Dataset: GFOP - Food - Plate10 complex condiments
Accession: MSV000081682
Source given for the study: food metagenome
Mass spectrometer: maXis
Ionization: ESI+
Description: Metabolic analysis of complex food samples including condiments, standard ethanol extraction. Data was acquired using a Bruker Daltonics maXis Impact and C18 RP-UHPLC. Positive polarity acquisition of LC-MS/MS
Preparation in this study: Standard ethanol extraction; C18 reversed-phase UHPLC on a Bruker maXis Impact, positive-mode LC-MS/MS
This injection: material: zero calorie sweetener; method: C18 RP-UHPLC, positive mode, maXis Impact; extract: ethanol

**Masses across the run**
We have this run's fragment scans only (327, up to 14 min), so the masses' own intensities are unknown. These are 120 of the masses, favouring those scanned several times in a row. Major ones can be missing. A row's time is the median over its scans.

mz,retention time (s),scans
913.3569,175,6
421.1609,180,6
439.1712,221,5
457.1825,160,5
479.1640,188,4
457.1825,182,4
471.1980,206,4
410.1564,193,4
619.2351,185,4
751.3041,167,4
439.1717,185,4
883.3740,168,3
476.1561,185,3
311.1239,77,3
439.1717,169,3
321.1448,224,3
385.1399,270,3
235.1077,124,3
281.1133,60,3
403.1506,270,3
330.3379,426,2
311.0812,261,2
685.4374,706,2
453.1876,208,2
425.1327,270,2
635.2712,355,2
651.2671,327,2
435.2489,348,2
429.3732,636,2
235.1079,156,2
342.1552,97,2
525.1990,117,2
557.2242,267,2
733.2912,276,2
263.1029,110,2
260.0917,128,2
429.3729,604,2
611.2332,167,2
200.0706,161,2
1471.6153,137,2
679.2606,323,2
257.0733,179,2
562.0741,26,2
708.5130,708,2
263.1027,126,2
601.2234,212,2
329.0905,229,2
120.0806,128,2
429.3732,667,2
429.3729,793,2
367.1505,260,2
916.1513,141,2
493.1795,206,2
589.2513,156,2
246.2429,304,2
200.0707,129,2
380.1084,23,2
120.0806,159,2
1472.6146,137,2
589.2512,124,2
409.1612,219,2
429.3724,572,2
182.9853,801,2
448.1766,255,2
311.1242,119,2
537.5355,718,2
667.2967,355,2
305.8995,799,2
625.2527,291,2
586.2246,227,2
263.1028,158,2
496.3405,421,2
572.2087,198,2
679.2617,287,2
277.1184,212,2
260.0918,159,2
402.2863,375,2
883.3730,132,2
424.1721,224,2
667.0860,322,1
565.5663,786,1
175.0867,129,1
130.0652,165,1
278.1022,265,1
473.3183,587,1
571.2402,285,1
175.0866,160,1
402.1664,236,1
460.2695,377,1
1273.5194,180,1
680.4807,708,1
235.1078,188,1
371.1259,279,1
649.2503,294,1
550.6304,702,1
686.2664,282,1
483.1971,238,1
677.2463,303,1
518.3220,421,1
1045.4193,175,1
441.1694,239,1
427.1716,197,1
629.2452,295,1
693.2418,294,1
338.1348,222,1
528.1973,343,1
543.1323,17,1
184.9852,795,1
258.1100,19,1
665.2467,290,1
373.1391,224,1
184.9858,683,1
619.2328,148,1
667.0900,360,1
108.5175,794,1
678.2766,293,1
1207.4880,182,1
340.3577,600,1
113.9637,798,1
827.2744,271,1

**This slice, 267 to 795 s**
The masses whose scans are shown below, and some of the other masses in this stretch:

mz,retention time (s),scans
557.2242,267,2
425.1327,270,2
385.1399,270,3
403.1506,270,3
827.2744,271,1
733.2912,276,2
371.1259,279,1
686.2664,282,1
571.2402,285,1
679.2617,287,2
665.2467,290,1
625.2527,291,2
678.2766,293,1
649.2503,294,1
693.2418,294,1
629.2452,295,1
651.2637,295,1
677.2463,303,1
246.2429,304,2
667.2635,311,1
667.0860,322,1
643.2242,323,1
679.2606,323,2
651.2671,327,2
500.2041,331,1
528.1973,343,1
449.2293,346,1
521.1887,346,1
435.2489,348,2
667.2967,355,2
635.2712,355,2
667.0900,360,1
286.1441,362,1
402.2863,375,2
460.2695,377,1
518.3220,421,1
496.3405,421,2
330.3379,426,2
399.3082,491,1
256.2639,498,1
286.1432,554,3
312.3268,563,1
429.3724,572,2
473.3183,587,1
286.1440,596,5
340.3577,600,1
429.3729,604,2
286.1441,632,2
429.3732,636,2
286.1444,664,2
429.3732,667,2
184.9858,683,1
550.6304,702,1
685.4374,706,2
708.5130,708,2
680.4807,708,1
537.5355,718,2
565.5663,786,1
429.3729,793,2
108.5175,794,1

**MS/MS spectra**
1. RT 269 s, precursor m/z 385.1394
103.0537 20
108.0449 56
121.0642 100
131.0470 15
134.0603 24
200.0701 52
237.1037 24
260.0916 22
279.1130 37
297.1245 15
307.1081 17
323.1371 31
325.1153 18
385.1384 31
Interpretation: Fragments with one fitting formula: 108.0449 C6H6NO+, 103.0537 C8H7+.

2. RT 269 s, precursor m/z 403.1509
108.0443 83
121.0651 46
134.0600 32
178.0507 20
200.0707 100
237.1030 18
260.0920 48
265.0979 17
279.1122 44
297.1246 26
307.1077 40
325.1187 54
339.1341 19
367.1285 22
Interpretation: Ion formula probably C20H23N2O7+. Estimated probability 0.51.
Annotated peaks:
  108.0443: C6H6NO+
  121.0651: C8H9O+
  134.0600: C8H8NO+
  178.0507: C9H8NO3+
  237.1030: C15H13N2O+
  260.0920: C14H14NO4+
  265.0979: C16H13N2O2+
  279.1122: C17H15N2O2+
  297.1246: C17H17N2O3+
  307.1077: C18H15N2O3+
  325.1187: C18H17N2O4+ (loss of C2H6O3)
  339.1341: C19H19N2O4+ (loss of CH2O2 + H2O)
  367.1285: C20H19N2O5+ (loss of 2 H2O)

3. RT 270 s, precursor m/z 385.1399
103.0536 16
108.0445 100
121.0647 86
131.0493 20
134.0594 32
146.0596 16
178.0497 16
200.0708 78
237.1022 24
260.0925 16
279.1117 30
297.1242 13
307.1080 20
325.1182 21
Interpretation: Neutral losses: C2H4O2 to 325.1182. Fragments with one fitting formula: 121.0647 C8H9O+, 108.0445 C6H6NO+, 103.0536 C8H7+.

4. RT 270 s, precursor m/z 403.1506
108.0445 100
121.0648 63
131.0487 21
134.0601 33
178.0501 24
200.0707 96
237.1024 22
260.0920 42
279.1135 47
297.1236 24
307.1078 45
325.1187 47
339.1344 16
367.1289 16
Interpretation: Ion formula probably C20H23N2O7+. Estimated probability 0.51.
Annotated peaks:
  108.0445: C6H6NO+
  121.0648: C8H9O+
  131.0487: C9H7O+
  134.0601: C8H8NO+
  178.0501: C9H8NO3+
  237.1024: C15H13N2O+
  260.0920: C14H14NO4+
  279.1135: C17H15N2O2+
  297.1236: C17H17N2O3+
  307.1078: C18H15N2O3+
  325.1187: C18H17N2O4+ (loss of C2H6O3)
  339.1344: C19H19N2O4+ (loss of CH2O2 + H2O)
  367.1289: C20H19N2O5+ (loss of 2 H2O)

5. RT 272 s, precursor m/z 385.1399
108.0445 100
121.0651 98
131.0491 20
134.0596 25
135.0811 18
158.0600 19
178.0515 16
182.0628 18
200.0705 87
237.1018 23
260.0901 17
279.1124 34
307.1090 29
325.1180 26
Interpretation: Neutral losses: C2H4O2 to 325.1180. Fragments with one fitting formula: 135.0811 C9H11O+, 121.0651 C8H9O+, 108.0445 C6H6NO+.

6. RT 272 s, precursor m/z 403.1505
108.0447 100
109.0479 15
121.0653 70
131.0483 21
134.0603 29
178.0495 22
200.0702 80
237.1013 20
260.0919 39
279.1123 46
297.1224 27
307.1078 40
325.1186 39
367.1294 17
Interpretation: Ion formula probably C20H23N2O7+. Estimated probability 0.51.
Annotated peaks:
  108.0447: C6H6NO+
  121.0653: C8H9O+
  131.0483: C9H7O+
  134.0603: C8H8NO+
  178.0495: C9H8NO3+
  237.1013: C15H13N2O+
  260.0919: C14H14NO4+
  279.1123: C17H15N2O2+
  297.1224: C17H17N2O3+
  307.1078: C18H15N2O3+
  325.1186: C18H17N2O4+ (loss of C2H6O3)
  367.1294: C20H19N2O5+ (loss of 2 H2O)

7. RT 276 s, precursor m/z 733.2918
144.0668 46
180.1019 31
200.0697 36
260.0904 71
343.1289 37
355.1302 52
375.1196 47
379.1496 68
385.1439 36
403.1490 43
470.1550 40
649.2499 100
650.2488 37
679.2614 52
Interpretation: Neutral losses: 3 H2O to 679.2614.

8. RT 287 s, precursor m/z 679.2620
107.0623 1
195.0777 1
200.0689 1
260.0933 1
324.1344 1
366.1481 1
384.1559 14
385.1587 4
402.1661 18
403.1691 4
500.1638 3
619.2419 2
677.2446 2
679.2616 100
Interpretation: Neutral losses: C2H4O2 to 619.2419.

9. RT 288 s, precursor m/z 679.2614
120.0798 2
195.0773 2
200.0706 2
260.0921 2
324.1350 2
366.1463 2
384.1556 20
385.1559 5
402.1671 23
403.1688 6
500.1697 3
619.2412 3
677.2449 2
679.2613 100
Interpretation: Neutral losses: C2H4O2 to 619.2412.

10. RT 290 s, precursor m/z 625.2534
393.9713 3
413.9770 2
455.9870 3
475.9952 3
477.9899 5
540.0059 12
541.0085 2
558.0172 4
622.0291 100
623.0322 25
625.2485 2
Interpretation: Ion formula probably C36H37N2O8+. Some main peaks are unassigned, so the spectrum may be mixed.

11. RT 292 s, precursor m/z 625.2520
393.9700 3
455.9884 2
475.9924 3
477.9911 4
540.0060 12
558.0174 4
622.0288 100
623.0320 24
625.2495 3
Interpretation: Ion formula probably C36H37N2O8+. Some main peaks are unassigned, so the spectrum may be mixed.

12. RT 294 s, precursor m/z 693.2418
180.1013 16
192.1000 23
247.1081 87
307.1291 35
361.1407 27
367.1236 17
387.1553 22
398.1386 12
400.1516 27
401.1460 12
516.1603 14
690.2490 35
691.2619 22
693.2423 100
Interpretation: Ion formula probably C37H38N2NaO10+. This ion alone may not settle the call. Estimated probability 0.72.
Annotated peaks:
  192.1000: C9H15NNaO2+
  367.1236: C27H15N2+
  398.1386: C25H20NO4+
  400.1516: C23H23NNaO4+
  693.2423: precursor

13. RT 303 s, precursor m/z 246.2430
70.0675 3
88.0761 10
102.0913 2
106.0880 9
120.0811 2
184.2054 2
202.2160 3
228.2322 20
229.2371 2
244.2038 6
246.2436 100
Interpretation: Ion formula C14H32NO2+; adduct and structure open. Estimated probability 1.00.
Annotated peaks:
  184.2054: C12H26N+ (loss of C2H6O2)
  202.2160: C12H28NO+ (loss of C2H4O)
  228.2322: C14H30NO+ (loss of H2O)
  246.2436: precursor

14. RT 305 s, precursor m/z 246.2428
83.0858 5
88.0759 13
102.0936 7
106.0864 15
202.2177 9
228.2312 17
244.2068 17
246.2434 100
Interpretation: Ion formula C14H32NO2+; adduct and structure open. Estimated probability 1.00.
Annotated peaks:
  83.0858: C6H11+
  228.2312: C14H30NO+ (loss of H2O)
  246.2434: precursor

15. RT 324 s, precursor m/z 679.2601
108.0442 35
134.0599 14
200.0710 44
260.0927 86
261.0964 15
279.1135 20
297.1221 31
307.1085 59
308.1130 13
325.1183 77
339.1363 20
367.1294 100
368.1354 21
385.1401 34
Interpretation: Fragments with one fitting formula: 108.0442 C6H6NO+.

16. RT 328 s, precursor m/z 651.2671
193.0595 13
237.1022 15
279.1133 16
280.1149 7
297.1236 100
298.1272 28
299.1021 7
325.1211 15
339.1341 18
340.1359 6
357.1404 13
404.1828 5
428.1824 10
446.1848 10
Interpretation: Tentative formulas, best first: C36H40N2NaO8+ 0.09.

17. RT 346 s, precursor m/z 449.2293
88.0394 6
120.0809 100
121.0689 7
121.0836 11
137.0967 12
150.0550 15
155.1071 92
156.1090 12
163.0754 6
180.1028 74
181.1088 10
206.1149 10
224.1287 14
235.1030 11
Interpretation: Fragments with one fitting formula: 155.1071 C9H15O2+, 137.0967 C9H13O+, 88.0394 C3H6NO2+.

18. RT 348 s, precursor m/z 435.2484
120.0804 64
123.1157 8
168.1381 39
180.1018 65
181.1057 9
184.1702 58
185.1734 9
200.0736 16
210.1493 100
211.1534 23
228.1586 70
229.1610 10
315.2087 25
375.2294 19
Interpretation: Fragments with one fitting formula: 168.1381 C10H18NO+. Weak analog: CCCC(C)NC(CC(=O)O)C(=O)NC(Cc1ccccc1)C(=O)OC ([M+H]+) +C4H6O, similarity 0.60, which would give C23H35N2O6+.

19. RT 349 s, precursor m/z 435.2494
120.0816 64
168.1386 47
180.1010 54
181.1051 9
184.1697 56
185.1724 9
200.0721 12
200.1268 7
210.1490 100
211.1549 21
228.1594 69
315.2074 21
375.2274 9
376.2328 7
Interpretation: Fragments with one fitting formula: 168.1386 C10H18NO+.

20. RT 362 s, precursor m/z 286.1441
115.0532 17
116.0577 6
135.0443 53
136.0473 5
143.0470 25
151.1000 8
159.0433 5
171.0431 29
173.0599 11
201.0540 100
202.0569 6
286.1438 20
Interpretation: Ion formula probably C17H20NO3+. This ion alone may not settle the call. Estimated probability 0.64.
Annotated peaks:
  115.0532: C9H7+
  135.0443: C8H7O2+
  159.0433: C10H7O2+
  171.0431: C11H7O2+
  173.0599: C11H9O2+
  201.0540: C12H9O3+ (loss of C5H11N)
  286.1438: precursor

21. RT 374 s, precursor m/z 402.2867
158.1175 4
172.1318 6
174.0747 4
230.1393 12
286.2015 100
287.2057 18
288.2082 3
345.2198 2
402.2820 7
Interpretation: Tentatively butyl 3-[bis(3-butoxy-3-oxopropyl)amino]propanoate, CCCCOC(=O)CCN(CCC(=O)OCCCC)CCC(=O)OCCCC (C21H39NO6, [M+H]+). Estimated probability 0.54.
Possible structures for C21H39NO6 [M+H]+ (probability):
  butyl 3-[bis(3-butoxy-3-oxopropyl)amino]propanoate, CCCCOC(=O)CCN(CCC(=O)OCCCC)CCC(=O)OCCCC: 54%
  CC(C)COC(=O)CCN(CCC(=O)OCC(C)C)CCC(=O)OCC(C)C: 9%
  other: 37%
Annotated peaks:
  230.1393: C11H20NO4+
  286.2015: C15H28NO4+
  402.2820: precursor

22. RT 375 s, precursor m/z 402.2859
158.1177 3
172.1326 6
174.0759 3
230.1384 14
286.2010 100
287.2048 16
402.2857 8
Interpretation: Tentatively butyl 3-[bis(3-butoxy-3-oxopropyl)amino]propanoate, CCCCOC(=O)CCN(CCC(=O)OCCCC)CCC(=O)OCCCC (C21H39NO6, [M+H]+). Estimated probability 0.54.
Possible structures for C21H39NO6 [M+H]+ (probability):
  butyl 3-[bis(3-butoxy-3-oxopropyl)amino]propanoate, CCCCOC(=O)CCN(CCC(=O)OCCCC)CCC(=O)OCCCC: 54%
  CC(C)COC(=O)CCN(CCC(=O)OCC(C)C)CCC(=O)OCC(C)C: 9%
  other: 37%
Annotated peaks:
  172.1326: C9H18NO2+
  230.1384: C11H20NO4+
  286.2010: C15H28NO4+
  402.2857: precursor

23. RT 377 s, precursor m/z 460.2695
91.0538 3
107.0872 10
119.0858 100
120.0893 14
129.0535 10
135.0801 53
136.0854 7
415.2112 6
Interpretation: Fragments with one fitting formula: 119.0858 C9H11+. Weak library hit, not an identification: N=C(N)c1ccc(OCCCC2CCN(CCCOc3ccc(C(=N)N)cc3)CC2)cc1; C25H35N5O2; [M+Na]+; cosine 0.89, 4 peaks.

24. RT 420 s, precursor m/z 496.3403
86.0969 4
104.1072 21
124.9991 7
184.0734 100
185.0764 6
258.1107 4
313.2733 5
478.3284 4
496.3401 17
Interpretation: LPC 16:0, C24H50NO7P, [M+H]+; lysophosphatidylcholine by its class-specific fragments.
Annotated peaks:
  104.1072: C5H14NO+
  124.9991: C2H6O4P+
  184.0734: C5H15NO4P+
  313.2733: C19H37O3+
  496.3401: precursor

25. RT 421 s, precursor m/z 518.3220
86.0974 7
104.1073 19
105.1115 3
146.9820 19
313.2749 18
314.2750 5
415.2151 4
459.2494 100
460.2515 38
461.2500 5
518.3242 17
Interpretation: Comes out with scan 24, and the two masses fit one molecule, C24H50NO7P, as [M+H]+ there and [M+Na]+ here. Lipid LPC 16:0 (C24H50NO7P, [M+Na]+); chains and positions are not fixed. Estimated probability 0.96.
Annotated peaks:
  86.0974: C5H12N+
  104.1073: C5H14NO+
  146.9820: C2H5NaO4P+
  313.2749: C19H37O3+
  459.2494: C21H41NaO7P+ (loss of C3H9N)
  518.3242: precursor

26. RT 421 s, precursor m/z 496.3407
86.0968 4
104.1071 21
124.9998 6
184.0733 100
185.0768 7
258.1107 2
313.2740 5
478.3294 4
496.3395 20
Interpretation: Level 3: LPC 16:0 | C24H50NO7P | [M+H]+.
Annotated peaks:
  86.0968: C5H12N+
  104.1071: C5H14NO+
  124.9998: C2H6O4P+
  184.0733: C5H15NO4P+
  313.2740: C19H37O3+
  478.3294: C24H49NO6P+ (loss of H2O)
  496.3395: precursor

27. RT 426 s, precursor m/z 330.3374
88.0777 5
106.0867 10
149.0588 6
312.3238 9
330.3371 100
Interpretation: Ion formula C20H44NO2+; adduct and structure open.

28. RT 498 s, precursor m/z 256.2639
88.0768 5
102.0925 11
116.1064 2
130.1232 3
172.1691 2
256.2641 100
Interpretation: Ion formula C16H34NO+; adduct and structure open. This scan alone may not settle the call.

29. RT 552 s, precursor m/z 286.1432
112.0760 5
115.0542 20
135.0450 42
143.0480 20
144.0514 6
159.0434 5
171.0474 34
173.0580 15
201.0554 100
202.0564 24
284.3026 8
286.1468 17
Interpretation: Piperine, C17H19NO3, [M+H]+, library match (level 2). SMILES O=C(C=CC=Cc1ccc2c(c1)OCO2)N1CCCCC1.
Annotated peaks:
  112.0760: C6H10NO+ (piece *C(=O)N1CCCCC1)
  115.0542: C9H7+
  159.0434: C10H7O2+
  201.0554: C12H9O3+ (piece *C(=O)C=CC=Cc1ccc2c(c1)OCO2)
  286.1468: precursor

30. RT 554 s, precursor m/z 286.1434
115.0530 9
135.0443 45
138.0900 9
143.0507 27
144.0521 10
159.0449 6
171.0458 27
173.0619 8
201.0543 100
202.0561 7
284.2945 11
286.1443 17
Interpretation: Neutral formula C17H19NO3 ([M+H]+); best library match Piperine, SMILES O=C(C=CC=Cc1ccc2c(c1)OCO2)N1CCCCC1.
Annotated peaks:
  135.0443: C8H7O2+
  159.0449: C10H7O2+
  201.0543: C12H9O3+ (piece *C(=O)C=CC=Cc1ccc2c(c1)OCO2)
  286.1443: precursor

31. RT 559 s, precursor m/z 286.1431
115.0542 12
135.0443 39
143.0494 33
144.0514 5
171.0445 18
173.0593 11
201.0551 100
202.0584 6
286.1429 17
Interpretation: Putatively Piperine (C17H19NO3, [M+H]+): O=C(C=CC=Cc1ccc2c(c1)OCO2)N1CCCCC1.
Annotated peaks:
  115.0542: C9H7+
  135.0443: C8H7O2+
  143.0494: C10H7O+
  171.0445: C11H7O2+
  173.0593: C11H9O2+ (piece *C=CC=Cc1ccc2c(c1)OCO2)
  201.0551: C12H9O3+ (piece *C(=O)C=CC=Cc1ccc2c(c1)OCO2)
  286.1429: precursor

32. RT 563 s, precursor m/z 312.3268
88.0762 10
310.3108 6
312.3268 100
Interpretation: Likely formula C20H41NO ([M+H]+, ion C20H42NO+). Estimated probability 0.82.
Possible structures for C20H41NO [M+H]+ (probability):
  4-hexadecylmorpholine, CCCCCCCCCCCCCCCCN1CCOCC1: 34%
  other: 66%
Annotated peaks:
  88.0762: C4H10NO+
  312.3268: precursor

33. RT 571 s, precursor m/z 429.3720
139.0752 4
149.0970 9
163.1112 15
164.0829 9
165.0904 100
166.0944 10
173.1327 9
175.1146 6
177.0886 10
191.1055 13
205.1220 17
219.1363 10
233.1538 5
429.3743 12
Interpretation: Ion formula C29H49O2+; adduct and structure open. Estimated probability 0.98.
Possible structures for C29H48O2 [M+H]+ (probability):
  Cc1c(C)c2c(c(C)c1O)CCC(C)(C=CCC(C)CCCC(C)CCCC(C)C)O2: 26%
  other: 74%
Annotated peaks:
  139.0752: C8H11O2+
  149.0970: C10H13O+
  163.1112: C11H15O+
  165.0904: C10H13O2+
  173.1327: C13H17+
  205.1220: C13H17O2+
  233.1538: C15H21O2+
  429.3743: precursor

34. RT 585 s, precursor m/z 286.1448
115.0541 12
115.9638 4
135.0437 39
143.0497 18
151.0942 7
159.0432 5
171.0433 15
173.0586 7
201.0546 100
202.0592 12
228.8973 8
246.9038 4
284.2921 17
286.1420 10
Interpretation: C17H19NO3, seen as [M+H]+. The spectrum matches Piperine, O=C(C=CC=Cc1ccc2c(c1)OCO2)N1CCCCC1 (MSI level 2). A positional isomer or stereoisomer could give the same spectrum.
Annotated peaks:
  115.0541: C9H7+
  135.0437: C8H7O2+
  143.0497: C10H7O+
  159.0432: C10H7O2+
  171.0433: C11H7O2+
  201.0546: C12H9O3+ (piece *C(=O)C=CC=Cc1ccc2c(c1)OCO2)
  286.1420: precursor

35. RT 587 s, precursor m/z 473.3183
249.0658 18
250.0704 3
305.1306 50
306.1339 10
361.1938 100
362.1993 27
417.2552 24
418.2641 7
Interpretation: Likely formula C29H45O3P ([M+H]+, ion C29H46O3P+). Estimated probability 0.94.
Possible structures for C29H45O3P [M+H]+ (probability):
  CC(C)(C)c1ccc(OP(C)(=O)Oc2ccc(C(C)(C)C)cc2C(C)(C)C)c(C(C)(C)C)c1: 25%
  bis(2,4-ditert-butylphenyl) methyl phosphite, COP(Oc1ccc(C(C)(C)C)cc1C(C)(C)C)Oc1ccc(C(C)(C)C)cc1C(C)(C)C: 14%
  Cc1cc(C(C)(C)C)c(OP(O)Oc2ccc(C(C)(C)C)cc2C(C)(C)C)c(C(C)(C)C)c1: 11%
  other: 50%
Annotated peaks:
  305.1306: C17H22O3P+
  361.1938: C21H30O3P+
  417.2552: C25H38O3P+ (loss of C4H8)

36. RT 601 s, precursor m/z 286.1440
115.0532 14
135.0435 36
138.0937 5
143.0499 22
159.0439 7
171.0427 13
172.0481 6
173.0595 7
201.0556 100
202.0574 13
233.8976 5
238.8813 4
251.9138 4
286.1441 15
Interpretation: Level 2: Piperine | C17H19NO3 | [M+H]+ | O=C(C=CC=Cc1ccc2c(c1)OCO2)N1CCCCC1.
Annotated peaks:
  135.0435: C8H7O2+
  143.0499: C10H7O+
  159.0439: C10H7O2+
  173.0595: C11H9O2+ (piece *C=CC=Cc1ccc2c(c1)OCO2)
  286.1441: precursor

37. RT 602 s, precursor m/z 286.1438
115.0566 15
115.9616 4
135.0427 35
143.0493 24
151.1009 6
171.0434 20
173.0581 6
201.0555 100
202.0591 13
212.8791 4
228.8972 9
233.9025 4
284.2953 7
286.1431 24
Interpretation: [M+H]+ of Piperine (C17H19NO3); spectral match. O=C(C=CC=Cc1ccc2c(c1)OCO2)N1CCCCC1.
Annotated peaks:
  143.0493: C10H7O+
  171.0434: C11H7O2+
  201.0555: C12H9O3+ (piece *C(=O)C=CC=Cc1ccc2c(c1)OCO2)
  286.1431: precursor

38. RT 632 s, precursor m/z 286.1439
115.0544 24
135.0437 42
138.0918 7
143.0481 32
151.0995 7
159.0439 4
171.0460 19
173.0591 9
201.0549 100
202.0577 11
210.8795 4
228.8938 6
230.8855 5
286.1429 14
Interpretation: Ion formula C17H20NO3+; adduct and structure open. Estimated probability 1.00.
Annotated peaks:
  115.0544: C9H7+
  135.0437: C8H7O2+
  138.0918: C8H12NO+
  143.0481: C10H7O+
  173.0591: C11H9O2+
  201.0549: C12H9O3+ (loss of C5H11N)
  286.1429: precursor

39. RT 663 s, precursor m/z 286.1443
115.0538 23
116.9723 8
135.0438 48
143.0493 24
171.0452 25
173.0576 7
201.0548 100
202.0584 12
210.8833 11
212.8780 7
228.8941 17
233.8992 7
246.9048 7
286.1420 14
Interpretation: Ion formula C17H20NO3+; adduct and structure open. Estimated probability 1.00.
Annotated peaks:
  115.0538: C9H7+
  135.0438: C8H7O2+
  143.0493: C10H7O+
  201.0548: C12H9O3+ (loss of C5H11N)
  286.1420: precursor

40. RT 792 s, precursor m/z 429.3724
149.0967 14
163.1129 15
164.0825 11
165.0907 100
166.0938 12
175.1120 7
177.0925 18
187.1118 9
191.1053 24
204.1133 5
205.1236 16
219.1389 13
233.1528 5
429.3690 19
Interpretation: Ion formula C29H49O2+; adduct and structure open. Estimated probability 0.98.
Possible structures for C29H48O2 [M+H]+ (probability):
  Cc1c(C)c2c(c(C)c1O)CCC(C)(C=CCC(C)CCCC(C)CCCC(C)C)O2: 26%
  other: 74%
Annotated peaks:
  149.0967: C10H13O+
  164.0825: C10H12O2+•
  165.0907: C10H13O2+
  175.1120: C12H15O+
  187.1118: C13H15O+
  233.1528: C15H21O2+
  429.3690: precursor

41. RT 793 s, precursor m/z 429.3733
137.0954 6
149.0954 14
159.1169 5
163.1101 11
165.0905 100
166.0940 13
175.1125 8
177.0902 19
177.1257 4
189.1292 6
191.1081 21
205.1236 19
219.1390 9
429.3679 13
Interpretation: Ion formula C29H49O2+; adduct and structure open. Estimated probability 0.98.
Possible structures for C29H48O2 [M+H]+ (probability):
  Cc1c(C)c2c(c(C)c1O)CCC(C)(C=CCC(C)CCCC(C)CCCC(C)C)O2: 26%
  other: 74%
Annotated peaks:
  137.0954: C9H13O+
  149.0954: C10H13O+
  159.1169: C12H15+
  165.0905: C10H13O2+
  175.1125: C12H15O+
  177.0902: C11H13O2+
  429.3679: precursor

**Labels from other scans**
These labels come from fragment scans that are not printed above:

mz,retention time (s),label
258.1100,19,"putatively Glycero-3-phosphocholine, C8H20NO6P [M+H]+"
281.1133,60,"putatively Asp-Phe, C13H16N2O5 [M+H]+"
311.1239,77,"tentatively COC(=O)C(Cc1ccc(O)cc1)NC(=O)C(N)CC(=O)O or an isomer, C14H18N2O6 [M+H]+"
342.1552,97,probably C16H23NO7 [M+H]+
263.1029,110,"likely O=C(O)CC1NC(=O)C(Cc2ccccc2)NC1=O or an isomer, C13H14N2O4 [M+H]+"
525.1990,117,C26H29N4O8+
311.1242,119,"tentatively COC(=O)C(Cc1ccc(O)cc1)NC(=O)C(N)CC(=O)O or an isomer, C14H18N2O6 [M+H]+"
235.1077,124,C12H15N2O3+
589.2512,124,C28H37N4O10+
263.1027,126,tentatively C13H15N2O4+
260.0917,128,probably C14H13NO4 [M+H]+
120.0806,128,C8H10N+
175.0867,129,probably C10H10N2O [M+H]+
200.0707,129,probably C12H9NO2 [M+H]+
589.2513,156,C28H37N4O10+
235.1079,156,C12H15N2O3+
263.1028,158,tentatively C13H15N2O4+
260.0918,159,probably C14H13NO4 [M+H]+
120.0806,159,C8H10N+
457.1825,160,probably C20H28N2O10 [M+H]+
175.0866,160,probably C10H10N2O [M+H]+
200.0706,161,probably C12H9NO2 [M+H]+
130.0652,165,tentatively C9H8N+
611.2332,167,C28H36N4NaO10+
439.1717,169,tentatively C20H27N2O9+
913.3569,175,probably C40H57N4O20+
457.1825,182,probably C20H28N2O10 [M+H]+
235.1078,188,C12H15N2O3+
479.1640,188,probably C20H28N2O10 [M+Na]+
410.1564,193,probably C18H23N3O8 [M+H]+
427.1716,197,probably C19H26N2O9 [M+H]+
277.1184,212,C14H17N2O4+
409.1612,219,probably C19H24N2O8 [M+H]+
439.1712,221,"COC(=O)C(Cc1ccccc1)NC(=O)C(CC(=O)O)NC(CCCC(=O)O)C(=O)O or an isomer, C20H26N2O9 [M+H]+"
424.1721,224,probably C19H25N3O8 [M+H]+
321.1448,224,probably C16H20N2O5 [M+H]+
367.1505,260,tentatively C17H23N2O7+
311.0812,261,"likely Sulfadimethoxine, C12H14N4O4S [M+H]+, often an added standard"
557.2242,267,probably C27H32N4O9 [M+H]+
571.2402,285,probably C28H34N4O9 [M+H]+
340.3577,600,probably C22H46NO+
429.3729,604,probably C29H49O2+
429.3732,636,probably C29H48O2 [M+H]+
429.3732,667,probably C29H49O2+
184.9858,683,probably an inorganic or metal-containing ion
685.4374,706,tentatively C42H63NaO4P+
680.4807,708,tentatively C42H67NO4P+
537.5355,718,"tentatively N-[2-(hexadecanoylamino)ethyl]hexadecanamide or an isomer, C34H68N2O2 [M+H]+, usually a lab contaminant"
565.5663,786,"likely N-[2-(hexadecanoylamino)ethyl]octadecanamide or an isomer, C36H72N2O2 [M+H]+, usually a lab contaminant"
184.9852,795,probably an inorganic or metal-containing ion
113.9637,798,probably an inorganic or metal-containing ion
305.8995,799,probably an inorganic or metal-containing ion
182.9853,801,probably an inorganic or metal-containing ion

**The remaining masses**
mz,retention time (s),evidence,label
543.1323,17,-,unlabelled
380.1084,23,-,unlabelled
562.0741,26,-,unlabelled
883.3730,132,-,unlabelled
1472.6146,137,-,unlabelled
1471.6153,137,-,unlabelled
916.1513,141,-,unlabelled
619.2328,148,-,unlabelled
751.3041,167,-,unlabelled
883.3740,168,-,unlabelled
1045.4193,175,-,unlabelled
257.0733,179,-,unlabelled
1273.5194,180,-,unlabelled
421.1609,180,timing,probably [M+H-2H2O]+ of the molecule that gives 457.1825 (C20H28N2O10)
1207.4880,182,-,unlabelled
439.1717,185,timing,probably [M+H-H2O]+ of the molecule that gives 457.1825 (C20H28N2O10)
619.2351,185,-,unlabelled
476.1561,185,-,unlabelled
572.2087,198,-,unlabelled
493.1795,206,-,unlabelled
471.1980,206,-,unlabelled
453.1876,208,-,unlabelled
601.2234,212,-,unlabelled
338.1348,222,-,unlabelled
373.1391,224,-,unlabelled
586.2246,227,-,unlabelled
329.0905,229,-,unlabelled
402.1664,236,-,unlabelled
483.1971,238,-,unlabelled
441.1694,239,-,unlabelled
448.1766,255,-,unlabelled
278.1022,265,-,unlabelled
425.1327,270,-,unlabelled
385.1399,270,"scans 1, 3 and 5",unlabelled
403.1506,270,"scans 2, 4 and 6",tentatively C20H23N2O7+
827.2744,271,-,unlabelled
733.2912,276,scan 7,unlabelled
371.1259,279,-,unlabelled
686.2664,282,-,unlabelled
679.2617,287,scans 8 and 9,unlabelled
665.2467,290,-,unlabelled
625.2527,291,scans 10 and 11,tentatively C36H37N2O8+ (the spectrum may be mixed)
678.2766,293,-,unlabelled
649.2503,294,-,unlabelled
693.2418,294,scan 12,tentatively C37H38N2NaO10+
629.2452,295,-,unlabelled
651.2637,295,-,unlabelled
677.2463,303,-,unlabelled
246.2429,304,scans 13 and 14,C14H32NO2+
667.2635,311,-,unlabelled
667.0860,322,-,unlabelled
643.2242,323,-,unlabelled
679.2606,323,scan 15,unlabelled
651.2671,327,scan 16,unlabelled
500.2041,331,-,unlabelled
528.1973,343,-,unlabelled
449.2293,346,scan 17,unlabelled
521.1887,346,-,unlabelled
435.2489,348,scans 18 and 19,unlabelled
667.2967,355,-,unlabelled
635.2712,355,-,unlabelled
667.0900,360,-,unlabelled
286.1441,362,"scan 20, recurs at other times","tentatively C17H20NO3+ (perhaps background, or a peak's tail)"
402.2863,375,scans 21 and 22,"tentatively butyl 3-[bis(3-butoxy-3-oxopropyl)amino]propanoate, C21H39NO6 [M+H]+, usually a lab contaminant"
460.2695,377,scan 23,unlabelled
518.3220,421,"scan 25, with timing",probably [M+Na]+ of the molecule that gives 496.3405 (LPC 16:0)
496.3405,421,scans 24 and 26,"LPC 16:0, C24H50NO7P [M+H]+"
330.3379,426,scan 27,probably C20H44NO2+
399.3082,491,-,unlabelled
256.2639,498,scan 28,probably C16H34NO+
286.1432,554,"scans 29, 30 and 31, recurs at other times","putatively Piperine, C17H19NO3 [M+H]+ (perhaps background, or a peak's tail)"
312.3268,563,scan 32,probably C20H41NO [M+H]+
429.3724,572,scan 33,C29H49O2+
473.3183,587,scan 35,probably C29H45O3P [M+H]+
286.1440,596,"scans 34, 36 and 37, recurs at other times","putatively Piperine, C17H19NO3 [M+H]+ (perhaps background, or a peak's tail)"
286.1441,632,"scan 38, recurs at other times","C17H20NO3+ (perhaps background, or a peak's tail)"
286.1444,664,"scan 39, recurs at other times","C17H20NO3+ (perhaps background, or a peak's tail)"
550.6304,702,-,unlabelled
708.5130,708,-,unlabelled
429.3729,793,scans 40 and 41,C29H49O2+
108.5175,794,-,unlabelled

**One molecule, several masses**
- At 182 s, 3 masses probably come from one molecule, C20H28N2O10: 457.1825 [M+H]+, 439.1717 [M+H-H2O]+ and 421.1609 [M+H-2H2O]+.
- At 421 s, 2 masses probably come from one molecule, LPC 16:0 (C24H50NO7P): 496.3405 [M+H]+ and 518.3220 [M+Na]+.